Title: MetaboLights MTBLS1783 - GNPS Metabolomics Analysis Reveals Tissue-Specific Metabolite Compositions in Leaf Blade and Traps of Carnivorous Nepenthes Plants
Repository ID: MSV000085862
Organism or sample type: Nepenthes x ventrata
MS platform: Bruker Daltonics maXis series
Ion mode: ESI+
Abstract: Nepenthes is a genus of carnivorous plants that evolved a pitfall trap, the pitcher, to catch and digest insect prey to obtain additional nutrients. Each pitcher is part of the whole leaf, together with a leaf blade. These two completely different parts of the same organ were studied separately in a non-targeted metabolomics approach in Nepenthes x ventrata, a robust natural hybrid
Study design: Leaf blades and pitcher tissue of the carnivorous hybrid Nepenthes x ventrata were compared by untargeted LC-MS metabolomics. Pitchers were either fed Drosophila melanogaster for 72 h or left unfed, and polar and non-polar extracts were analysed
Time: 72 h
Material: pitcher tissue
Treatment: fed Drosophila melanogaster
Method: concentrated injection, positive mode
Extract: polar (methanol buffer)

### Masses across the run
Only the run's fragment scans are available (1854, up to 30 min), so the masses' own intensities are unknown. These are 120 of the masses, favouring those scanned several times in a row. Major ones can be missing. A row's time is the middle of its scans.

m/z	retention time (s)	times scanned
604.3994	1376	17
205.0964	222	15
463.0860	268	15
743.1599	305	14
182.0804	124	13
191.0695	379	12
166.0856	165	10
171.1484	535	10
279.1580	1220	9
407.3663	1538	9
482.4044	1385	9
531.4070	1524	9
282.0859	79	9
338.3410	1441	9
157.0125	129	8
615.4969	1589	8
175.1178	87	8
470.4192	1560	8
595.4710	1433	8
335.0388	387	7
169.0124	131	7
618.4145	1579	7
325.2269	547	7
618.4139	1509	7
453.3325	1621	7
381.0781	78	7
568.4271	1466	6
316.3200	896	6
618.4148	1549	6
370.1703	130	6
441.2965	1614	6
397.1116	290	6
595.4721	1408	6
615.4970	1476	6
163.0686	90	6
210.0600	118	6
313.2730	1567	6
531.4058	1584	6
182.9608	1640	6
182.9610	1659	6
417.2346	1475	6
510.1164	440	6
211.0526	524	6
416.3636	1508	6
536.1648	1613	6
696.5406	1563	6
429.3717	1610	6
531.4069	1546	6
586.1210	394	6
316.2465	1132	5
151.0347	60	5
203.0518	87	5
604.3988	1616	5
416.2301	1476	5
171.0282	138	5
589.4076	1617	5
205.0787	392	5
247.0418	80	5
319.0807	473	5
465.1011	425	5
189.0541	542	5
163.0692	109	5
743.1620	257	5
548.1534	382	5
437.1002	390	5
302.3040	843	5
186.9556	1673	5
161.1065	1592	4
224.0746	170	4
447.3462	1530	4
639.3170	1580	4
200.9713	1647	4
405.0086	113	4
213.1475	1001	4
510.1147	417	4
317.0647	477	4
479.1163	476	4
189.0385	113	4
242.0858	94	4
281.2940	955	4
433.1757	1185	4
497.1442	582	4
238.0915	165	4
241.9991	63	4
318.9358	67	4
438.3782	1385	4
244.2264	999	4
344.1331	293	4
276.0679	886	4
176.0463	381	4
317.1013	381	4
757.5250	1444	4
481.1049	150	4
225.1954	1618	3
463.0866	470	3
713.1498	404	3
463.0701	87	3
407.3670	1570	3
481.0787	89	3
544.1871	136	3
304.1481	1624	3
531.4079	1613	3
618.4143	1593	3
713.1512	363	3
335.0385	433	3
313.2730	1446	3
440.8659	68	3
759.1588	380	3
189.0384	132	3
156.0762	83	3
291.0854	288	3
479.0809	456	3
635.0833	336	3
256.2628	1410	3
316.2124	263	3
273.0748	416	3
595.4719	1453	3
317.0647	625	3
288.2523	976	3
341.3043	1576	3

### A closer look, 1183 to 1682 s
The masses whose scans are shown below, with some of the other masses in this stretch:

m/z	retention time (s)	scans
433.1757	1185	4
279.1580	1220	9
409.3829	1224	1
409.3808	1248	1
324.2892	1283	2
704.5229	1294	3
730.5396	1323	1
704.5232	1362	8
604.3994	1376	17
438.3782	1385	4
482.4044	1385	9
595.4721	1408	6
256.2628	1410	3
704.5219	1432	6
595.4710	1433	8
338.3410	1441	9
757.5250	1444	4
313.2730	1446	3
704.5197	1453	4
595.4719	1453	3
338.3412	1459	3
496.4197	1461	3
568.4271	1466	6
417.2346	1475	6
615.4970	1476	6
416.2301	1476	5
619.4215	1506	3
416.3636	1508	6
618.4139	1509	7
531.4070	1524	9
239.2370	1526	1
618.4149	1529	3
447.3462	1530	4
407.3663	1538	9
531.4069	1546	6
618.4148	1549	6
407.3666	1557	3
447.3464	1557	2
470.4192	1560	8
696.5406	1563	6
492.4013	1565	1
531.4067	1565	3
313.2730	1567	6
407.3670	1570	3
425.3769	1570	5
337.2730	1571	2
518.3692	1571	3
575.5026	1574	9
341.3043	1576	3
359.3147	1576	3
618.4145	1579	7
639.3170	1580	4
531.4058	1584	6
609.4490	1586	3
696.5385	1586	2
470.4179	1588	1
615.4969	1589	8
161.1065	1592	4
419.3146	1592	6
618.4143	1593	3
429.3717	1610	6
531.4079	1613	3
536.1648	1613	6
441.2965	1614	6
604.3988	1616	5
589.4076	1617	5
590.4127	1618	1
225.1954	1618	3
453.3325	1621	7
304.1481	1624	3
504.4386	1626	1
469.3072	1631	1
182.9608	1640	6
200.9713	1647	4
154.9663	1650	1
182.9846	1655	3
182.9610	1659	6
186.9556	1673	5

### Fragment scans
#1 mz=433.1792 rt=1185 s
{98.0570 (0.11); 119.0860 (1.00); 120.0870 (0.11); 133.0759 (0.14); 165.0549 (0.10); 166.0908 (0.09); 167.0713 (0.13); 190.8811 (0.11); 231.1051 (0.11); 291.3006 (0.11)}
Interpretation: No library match. No confident formula. Low-mass fragments fit 133.0759 C8H9N2+, 119.0860 C9H11+.

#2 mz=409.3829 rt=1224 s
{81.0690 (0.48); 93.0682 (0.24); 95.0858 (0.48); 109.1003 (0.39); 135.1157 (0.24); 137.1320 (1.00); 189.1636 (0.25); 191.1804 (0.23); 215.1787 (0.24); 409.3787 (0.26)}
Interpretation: Best ion formula, uncertain: C30H49+.
Assigned peaks: m/z 81.0690 C6H9+ | m/z 95.0858 C7H11+ | m/z 109.1003 C8H13+ | m/z 135.1157 C10H15+ | m/z 137.1320 C10H17+ | m/z 189.1636 C14H21+ | m/z 215.1787 C16H23+ | m/z 409.3787 C30H49+ precursor

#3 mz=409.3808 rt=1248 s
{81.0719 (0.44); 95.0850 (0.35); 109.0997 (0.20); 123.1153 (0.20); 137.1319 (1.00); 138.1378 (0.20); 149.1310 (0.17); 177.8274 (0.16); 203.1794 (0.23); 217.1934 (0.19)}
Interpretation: Best ion formula, uncertain: C30H49+.

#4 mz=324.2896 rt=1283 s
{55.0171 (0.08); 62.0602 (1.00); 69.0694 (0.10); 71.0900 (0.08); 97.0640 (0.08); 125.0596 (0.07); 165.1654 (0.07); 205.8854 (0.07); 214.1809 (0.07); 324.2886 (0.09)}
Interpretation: [M+H]+ of NAE 18:2, C20H37NO2 (rule-based lipid annotation). Double-bond position and branching are not determined.
Assigned peaks: m/z 55.0171 C3H3O+ | m/z 62.0602 C2H8NO+ | m/z 69.0694 C5H9+ | m/z 97.0640 C6H9O+ | m/z 125.0596 C7H9O2+ | m/z 324.2886 C20H38NO2+ precursor

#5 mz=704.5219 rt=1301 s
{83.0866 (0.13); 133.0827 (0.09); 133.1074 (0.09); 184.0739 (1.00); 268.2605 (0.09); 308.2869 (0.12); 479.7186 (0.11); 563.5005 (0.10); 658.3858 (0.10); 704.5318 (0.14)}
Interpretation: Composition C38H75NO8P+; not identified further.

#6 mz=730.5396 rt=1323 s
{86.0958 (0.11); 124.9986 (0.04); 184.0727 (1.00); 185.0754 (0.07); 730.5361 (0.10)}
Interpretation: Composition C40H77NO8P+; not identified further.
Assigned peaks: m/z 86.0958 C5H12N+ | m/z 124.9986 C2H6O4P+ | m/z 184.0727 C5H15NO4P+ | m/z 730.5361 C40H77NO8P+ precursor

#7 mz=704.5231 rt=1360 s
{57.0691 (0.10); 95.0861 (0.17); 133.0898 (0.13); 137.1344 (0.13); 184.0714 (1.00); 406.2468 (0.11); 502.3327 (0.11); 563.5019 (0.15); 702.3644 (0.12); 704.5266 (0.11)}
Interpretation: Best ion formula, uncertain: C38H75NO8P+. Class: Glycerophospholipids.
Assigned peaks: m/z 57.0691 C4H9+ | m/z 95.0861 C7H11+ | m/z 563.5019 C36H67O4+ | m/z 704.5266 C38H75NO8P+ precursor

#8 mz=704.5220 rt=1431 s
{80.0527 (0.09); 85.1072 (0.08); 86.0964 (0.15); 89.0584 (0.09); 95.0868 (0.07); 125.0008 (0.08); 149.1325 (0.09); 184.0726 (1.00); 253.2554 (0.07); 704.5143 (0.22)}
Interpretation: Composition C38H75NO8P+; not identified further.
Assigned peaks: m/z 86.0964 C5H12N+ | m/z 149.1325 C11H17+ | m/z 184.0726 C5H15NO4P+ | m/z 704.5143 C38H75NO8P+ precursor

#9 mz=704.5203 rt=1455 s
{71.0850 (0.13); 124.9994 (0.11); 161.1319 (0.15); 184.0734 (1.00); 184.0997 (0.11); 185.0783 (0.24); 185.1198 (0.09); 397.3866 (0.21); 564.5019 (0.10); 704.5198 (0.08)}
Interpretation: PC 30:1, C38H74NO8P, [M+H]+; phosphatidylcholine by its class-specific fragments.
Assigned peaks: m/z 71.0850 C5H11+ | m/z 124.9994 C2H6O4P+ | m/z 161.1319 C12H17+ | m/z 184.0734 C5H15NO4P+ | m/z 704.5198 C38H75NO8P+ precursor

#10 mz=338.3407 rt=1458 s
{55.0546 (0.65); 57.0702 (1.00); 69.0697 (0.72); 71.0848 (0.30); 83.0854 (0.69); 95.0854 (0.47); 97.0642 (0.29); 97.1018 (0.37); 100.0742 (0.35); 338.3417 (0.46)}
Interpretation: Ion C22H44NO+, likely [M+H]+ of C22H43NO; structure open. Class: Fatty Acyls.
Assigned peaks: m/z 55.0546 C4H7+ | m/z 57.0702 C4H9+ | m/z 69.0697 C5H9+ | m/z 71.0848 C5H11+ | m/z 83.0854 C6H11+ | m/z 95.0854 C7H11+ | m/z 97.0642 C6H9O+ | m/z 97.1018 C7H13+ | m/z 338.3417 C22H44NO+ precursor

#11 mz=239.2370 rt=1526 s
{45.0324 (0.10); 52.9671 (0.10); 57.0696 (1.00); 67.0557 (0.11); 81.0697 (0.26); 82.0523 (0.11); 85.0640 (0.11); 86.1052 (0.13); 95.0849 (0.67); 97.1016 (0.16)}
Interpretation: Composition C16H31O+; not identified further.
Assigned peaks: m/z 45.0324 C2H5O+ | m/z 57.0696 C4H9+ | m/z 81.0697 C6H9+ | m/z 85.0640 C5H9O+ | m/z 95.0849 C7H11+ | m/z 97.1016 C7H13+
Ranked candidates: Palmitic acid, CCCCCCCCCCCCCCCC(=O)O as [M+H-H2O]+ (7%) | Hexadec-8-en-2-one, CCCCCCCC=CCCCCCC(C)=O as [M+H]+ (4%) | other (89%)

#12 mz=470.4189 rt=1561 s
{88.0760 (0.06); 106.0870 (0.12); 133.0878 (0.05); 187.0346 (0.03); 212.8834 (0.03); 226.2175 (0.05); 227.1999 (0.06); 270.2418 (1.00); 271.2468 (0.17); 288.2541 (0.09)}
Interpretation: Ion C28H56NO4+, likely [M+H]+ of C28H55NO4; structure open.
Assigned peaks: m/z 88.0760 C4H10NO+ | m/z 227.1999 C14H27O2+ | m/z 270.2418 C16H32NO2+ | m/z 288.2541 C16H34NO3+
Ranked candidates for C28H55NO4 [M+H]+: 2-[dodecanoyl(2-hydroxyethyl)amino]ethyl dodecanoate, CCCCCCCCCCCC(=O)OCCN(CCO)C(=O)CCCCCCCCCCC (43%) | 2-(2-dodecanoyloxyethylamino)ethyl dodecanoate, CCCCCCCCCCCC(=O)OCCNCCOC(=O)CCCCCCCCCCC (8%) | other (49%)

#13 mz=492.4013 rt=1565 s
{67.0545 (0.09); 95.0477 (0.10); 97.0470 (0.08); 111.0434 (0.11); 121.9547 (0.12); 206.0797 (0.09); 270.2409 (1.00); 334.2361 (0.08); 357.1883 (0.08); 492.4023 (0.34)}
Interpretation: Elutes with scan 12, and together they fit one molecule, C28H55NO4, as [M+H]+ there and [M+Na]+ here. So this ion is probably C28H55NNaO4+.
Assigned peaks: m/z 67.0545 C5H7+ | m/z 111.0434 C6H7O2+ | m/z 270.2409 C16H32NO2+ | m/z 334.2361 C18H33NNaO3+ | m/z 492.4023 C28H55NNaO4+ precursor

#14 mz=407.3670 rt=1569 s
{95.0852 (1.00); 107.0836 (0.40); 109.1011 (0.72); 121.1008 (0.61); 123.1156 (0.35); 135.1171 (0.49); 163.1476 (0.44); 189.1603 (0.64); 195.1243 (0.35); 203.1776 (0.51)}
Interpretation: Composition C30H47+; not identified further.
Assigned peaks: m/z 95.0852 C7H11+ | m/z 109.1011 C8H13+ | m/z 121.1008 C9H13+ | m/z 123.1156 C9H15+ | m/z 135.1171 C10H15+ | m/z 163.1476 C12H19+ | m/z 203.1776 C15H23+
Ranked candidates for C30H50O2 [M+H-2H2O]+: Betulin, C=C(C)C1CCC2(CO)CCC3(C)C(CCC4C5(C)CCC(O)C(C)(C)C5CCC43C)C12 (6%) | Faradiol, CC1=CCC2(C)C(O)CC3(C)C(CCC4C5(C)CCC(O)C(C)(C)C5CCC43C)C2C1C (4%) | other (90%)

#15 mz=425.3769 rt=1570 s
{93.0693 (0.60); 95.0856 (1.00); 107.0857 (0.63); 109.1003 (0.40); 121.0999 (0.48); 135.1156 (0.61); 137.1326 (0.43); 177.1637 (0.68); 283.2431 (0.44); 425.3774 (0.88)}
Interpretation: Composition C30H49O+; not identified further.
Assigned peaks: m/z 93.0693 C7H9+ | m/z 95.0856 C7H11+ | m/z 107.0857 C8H11+ | m/z 109.1003 C8H13+ | m/z 121.0999 C9H13+ | m/z 135.1156 C10H15+ | m/z 137.1326 C10H17+ | m/z 177.1637 C13H21+ | m/z 425.3774 C30H49O+ precursor

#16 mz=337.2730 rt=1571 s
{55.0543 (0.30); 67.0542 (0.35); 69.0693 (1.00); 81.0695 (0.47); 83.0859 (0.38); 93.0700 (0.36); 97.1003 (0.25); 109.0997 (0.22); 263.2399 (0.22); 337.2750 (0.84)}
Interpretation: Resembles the [M+H-H2O]+ spectrum of MG 18:1 (m/z 339.2894); the precursor differs by -H2. 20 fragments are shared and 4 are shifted. That gives C21H37O3+. The formula is firmer than the structure.
Assigned peaks: m/z 55.0543 C4H7+ | m/z 67.0542 C5H7+ | m/z 69.0693 C5H9+ | m/z 81.0695 C6H9+ | m/z 83.0859 C6H11+ | m/z 93.0700 C7H9+ | m/z 97.1003 C7H13+ | m/z 337.2750 C21H37O3+ precursor

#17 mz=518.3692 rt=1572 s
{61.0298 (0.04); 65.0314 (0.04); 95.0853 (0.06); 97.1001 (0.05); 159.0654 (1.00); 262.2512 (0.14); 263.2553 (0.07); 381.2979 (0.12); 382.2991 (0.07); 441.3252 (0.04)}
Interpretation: Ion C27H52NO8+, likely [M+NH4]+ of C27H48O8; structure open. This scan alone may not settle the call.
Assigned peaks: m/z 95.0853 C7H11+ | m/z 97.1001 C7H13+ | m/z 159.0654 C7H11O4+ | m/z 262.2512 C18H32N+ | m/z 381.2979 C23H41O4+
Ranked candidates for C27H48O8 [M+NH4]+: 2,3-diacetyloxypropyl 12-acetyloxyoctadecanoate, CCCCCCC(CCCCCCCCCCC(=O)OCC(COC(C)=O)OC(C)=O)OC(C)=O (15%) | 2,3-diacetyloxypropyl 9-acetyloxyoctadecanoate, CCCCCCCCCC(CCCCCCCC(=O)OCC(COC(C)=O)OC(C)=O)OC(C)=O (6%) | 1,3-diacetyloxypropan-2-yl 9-acetyloxyoctadecanoate, CCCCCCCCCC(CCCCCCCC(=O)OC(COC(C)=O)COC(C)=O)OC(C)=O (5%) | 1,3-diacetyloxypropan-2-yl 10-acetyloxyoctadecanoate, CCCCCCCCC(CCCCCCCCC(=O)OC(COC(C)=O)COC(C)=O)OC(C)=O (5%) | 2,3-diacetyloxypropyl 10-acetyloxyoctadecanoate, CCCCCCCCC(CCCCCCCCC(=O)OCC(COC(C)=O)OC(C)=O)OC(C)=O (4%) | other (65%)

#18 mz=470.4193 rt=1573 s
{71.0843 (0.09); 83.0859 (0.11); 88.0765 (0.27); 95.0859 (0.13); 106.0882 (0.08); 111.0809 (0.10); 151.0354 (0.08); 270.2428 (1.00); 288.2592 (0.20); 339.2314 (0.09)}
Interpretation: Composition C28H56NO4+; not identified further.
Assigned peaks: m/z 83.0859 C6H11+ | m/z 95.0859 C7H11+ | m/z 111.0809 C7H11O+ | m/z 270.2428 C16H32NO2+

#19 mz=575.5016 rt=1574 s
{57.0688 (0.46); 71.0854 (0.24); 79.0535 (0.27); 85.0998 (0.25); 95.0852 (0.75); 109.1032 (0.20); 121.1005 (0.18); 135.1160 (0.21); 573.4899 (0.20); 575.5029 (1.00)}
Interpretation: Composition C37H67O4+; not identified further.
Assigned peaks: m/z 57.0688 C4H9+ | m/z 71.0854 C5H11+ | m/z 79.0535 C6H7+ | m/z 95.0852 C7H11+ | m/z 121.1005 C9H13+ | m/z 135.1160 C10H15+ | m/z 575.5029 C37H67O4+ precursor

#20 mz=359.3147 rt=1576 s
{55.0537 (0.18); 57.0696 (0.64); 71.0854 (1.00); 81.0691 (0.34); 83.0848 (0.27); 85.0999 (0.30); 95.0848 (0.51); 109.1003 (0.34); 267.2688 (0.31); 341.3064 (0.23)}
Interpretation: [M+H]+ of C21H42O4. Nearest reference: MG 18:0; the fit is partial. The spectrum gives chain length, not branching or attachment site.
Assigned peaks: m/z 55.0537 C4H7+ | m/z 57.0696 C4H9+ | m/z 71.0854 C5H11+ | m/z 81.0691 C6H9+ | m/z 83.0848 C6H11+ | m/z 85.0999 C6H13+ | m/z 95.0848 C7H11+ | m/z 109.1003 C8H13+ | m/z 267.2688 C18H35O+ (C3H8O3 lost)

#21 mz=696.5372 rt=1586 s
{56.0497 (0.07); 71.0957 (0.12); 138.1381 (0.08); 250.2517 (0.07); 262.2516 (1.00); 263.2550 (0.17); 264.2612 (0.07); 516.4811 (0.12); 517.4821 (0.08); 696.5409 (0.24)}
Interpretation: Composition C40H74NO8+; not identified further.
Assigned peaks: m/z 56.0497 C3H6N+ | m/z 250.2517 C17H32N+ | m/z 262.2516 C18H32N+ | m/z 517.4821 C31H65O5+ | m/z 696.5409 C40H74NO8+ precursor

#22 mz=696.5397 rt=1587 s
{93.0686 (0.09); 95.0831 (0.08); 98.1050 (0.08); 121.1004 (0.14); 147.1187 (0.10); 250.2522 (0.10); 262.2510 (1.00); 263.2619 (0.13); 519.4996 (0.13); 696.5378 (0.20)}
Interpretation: Ion C40H74NO8+, likely [M+H]+ of C40H73NO8; structure open. Class: Sphingolipids.
Assigned peaks: m/z 121.1004 C9H13+ | m/z 250.2522 C17H32N+ | m/z 262.2510 C18H32N+ | m/z 696.5378 C40H74NO8+ precursor

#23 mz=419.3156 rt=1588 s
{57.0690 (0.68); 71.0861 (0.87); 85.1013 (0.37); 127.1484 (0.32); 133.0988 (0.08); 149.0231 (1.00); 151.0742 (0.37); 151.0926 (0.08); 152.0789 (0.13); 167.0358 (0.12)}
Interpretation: Level 4: C26H42O4 | [M+H]+.
Assigned peaks: m/z 57.0690 C4H9+ | m/z 71.0861 C5H11+ | m/z 85.1013 C6H13+ | m/z 127.1484 C9H19+ | m/z 149.0231 C8H5O3+ | m/z 151.0742 C9H11O2+

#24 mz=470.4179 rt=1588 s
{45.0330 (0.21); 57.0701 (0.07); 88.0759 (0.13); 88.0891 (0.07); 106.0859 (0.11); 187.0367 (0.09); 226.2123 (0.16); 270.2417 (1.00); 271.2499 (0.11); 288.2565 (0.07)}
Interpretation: Composition C28H56NO4+; not identified further.
Assigned peaks: m/z 45.0330 C2H5O+ | m/z 57.0701 C4H9+ | m/z 88.0759 C4H10NO+ | m/z 106.0859 C4H12NO2+ | m/z 270.2417 C16H32NO2+

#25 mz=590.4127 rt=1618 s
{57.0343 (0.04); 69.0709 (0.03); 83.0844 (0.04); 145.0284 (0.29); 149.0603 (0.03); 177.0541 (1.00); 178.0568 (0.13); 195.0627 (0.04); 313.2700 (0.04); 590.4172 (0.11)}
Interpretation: Best ion formula, uncertain: C35H57O7+. The selected precursor is its M+1 isotope peak.

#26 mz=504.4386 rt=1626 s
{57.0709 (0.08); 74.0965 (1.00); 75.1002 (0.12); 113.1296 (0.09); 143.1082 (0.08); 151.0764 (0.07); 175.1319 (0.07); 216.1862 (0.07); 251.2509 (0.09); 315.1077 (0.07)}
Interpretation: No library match. Tentative formulas, best first: C32H58NO3+, score 0.14. Low-mass fragments fit 74.0965 C4H12N+.

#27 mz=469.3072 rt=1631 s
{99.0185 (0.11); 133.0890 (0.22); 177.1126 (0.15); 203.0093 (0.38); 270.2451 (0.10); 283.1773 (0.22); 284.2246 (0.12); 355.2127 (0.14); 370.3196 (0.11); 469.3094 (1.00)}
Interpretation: Best ion formula, uncertain: C28H46KO3+. This ion alone may not settle the call.

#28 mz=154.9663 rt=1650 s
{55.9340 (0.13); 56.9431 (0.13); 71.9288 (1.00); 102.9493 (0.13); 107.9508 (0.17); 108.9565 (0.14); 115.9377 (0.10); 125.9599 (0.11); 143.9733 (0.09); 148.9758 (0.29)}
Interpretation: Likely inorganic or metal-containing ion.

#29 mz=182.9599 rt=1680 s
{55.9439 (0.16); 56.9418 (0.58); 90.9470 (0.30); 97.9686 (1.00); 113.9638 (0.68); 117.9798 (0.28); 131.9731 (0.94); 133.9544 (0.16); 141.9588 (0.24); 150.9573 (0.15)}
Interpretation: Likely inorganic or metal-containing ion.

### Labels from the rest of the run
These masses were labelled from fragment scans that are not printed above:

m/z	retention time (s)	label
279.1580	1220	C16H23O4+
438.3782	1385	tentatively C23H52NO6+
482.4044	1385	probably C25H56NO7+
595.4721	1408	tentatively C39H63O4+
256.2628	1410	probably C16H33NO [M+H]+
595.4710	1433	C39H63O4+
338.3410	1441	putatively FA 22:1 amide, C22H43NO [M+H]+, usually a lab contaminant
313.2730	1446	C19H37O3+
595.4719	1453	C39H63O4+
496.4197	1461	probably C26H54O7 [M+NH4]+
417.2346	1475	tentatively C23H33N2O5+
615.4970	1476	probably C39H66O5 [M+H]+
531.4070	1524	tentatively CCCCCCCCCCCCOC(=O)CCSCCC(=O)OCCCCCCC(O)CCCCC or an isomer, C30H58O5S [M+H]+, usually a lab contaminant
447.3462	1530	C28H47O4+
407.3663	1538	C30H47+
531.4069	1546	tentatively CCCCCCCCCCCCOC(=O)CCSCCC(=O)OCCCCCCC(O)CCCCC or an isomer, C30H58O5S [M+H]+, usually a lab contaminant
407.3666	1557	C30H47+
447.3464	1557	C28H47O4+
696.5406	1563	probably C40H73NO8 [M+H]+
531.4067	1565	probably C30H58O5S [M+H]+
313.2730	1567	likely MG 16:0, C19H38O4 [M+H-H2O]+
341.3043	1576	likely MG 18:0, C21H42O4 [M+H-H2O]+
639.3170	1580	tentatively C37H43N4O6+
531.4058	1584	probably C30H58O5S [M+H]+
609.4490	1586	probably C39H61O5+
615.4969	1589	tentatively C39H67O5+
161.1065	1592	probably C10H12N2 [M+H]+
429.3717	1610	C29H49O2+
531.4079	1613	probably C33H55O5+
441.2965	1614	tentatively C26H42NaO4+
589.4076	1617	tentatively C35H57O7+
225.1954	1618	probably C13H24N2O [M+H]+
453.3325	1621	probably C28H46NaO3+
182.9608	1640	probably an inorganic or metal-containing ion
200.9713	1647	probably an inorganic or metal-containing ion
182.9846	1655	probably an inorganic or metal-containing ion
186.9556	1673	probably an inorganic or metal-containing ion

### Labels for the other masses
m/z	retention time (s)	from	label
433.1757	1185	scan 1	not assigned
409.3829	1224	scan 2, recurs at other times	tentatively C30H49+ (perhaps background, or a peak's tail)
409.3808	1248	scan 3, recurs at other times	tentatively C30H49+ (perhaps background, or a peak's tail)
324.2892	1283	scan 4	NAE 18:2, C20H37NO2 [M+H]+
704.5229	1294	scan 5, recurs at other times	probably C38H75NO8P+ (perhaps background, or a peak's tail)
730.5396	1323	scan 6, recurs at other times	C40H77NO8P+ (perhaps background, or a peak's tail)
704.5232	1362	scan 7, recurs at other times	tentatively C38H75NO8P+ (perhaps background, or a peak's tail)
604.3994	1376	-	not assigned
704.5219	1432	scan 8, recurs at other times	C38H75NO8P+ (perhaps background, or a peak's tail)
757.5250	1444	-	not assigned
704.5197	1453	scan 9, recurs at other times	PC 30:1, C38H74NO8P [M+H]+ (perhaps background, or a peak's tail)
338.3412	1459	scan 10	probably C22H43NO [M+H]+
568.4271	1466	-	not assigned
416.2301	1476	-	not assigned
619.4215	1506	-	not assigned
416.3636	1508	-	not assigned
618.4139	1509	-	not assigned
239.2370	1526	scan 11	C16H31O+
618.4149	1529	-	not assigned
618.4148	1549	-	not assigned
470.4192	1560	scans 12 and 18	probably C28H55NO4 [M+H]+
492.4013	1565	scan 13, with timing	probably [M+Na]+ of the molecule that gives 470.4192 (C28H55NO4)
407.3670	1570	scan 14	C30H47+
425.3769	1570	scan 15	C30H49O+
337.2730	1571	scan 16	C21H37O3+
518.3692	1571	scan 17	probably C27H48O8 [M+NH4]+
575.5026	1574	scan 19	C37H67O4+
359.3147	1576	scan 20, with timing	probably [M+H]+ of the molecule that gives 341.3043 (likely MG 18:0)
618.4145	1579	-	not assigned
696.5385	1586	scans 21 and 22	probably C40H73NO8 [M+H]+
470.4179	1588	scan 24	C28H56NO4+
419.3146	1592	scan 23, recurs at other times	probably C26H42O4 [M+H]+ (perhaps background, or a peak's tail)
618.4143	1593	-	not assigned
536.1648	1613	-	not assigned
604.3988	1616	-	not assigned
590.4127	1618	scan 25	perhaps an isotope peak of C35H57O7+
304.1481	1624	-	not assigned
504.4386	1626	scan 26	not assigned
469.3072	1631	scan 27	tentatively C28H46KO3+
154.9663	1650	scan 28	probably an inorganic or metal-containing ion
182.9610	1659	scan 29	probably an inorganic or metal-containing ion

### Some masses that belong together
- At 1560 s, 2 masses probably come from one molecule, C28H55NO4: 470.4192 [M+H]+ and 492.4013 [M+Na]+.
- At 1576 s, 2 masses probably come from one molecule, likely MG 18:0 (C21H42O4): 341.3043 [M+H-H2O]+ and 359.3147 [M+H]+.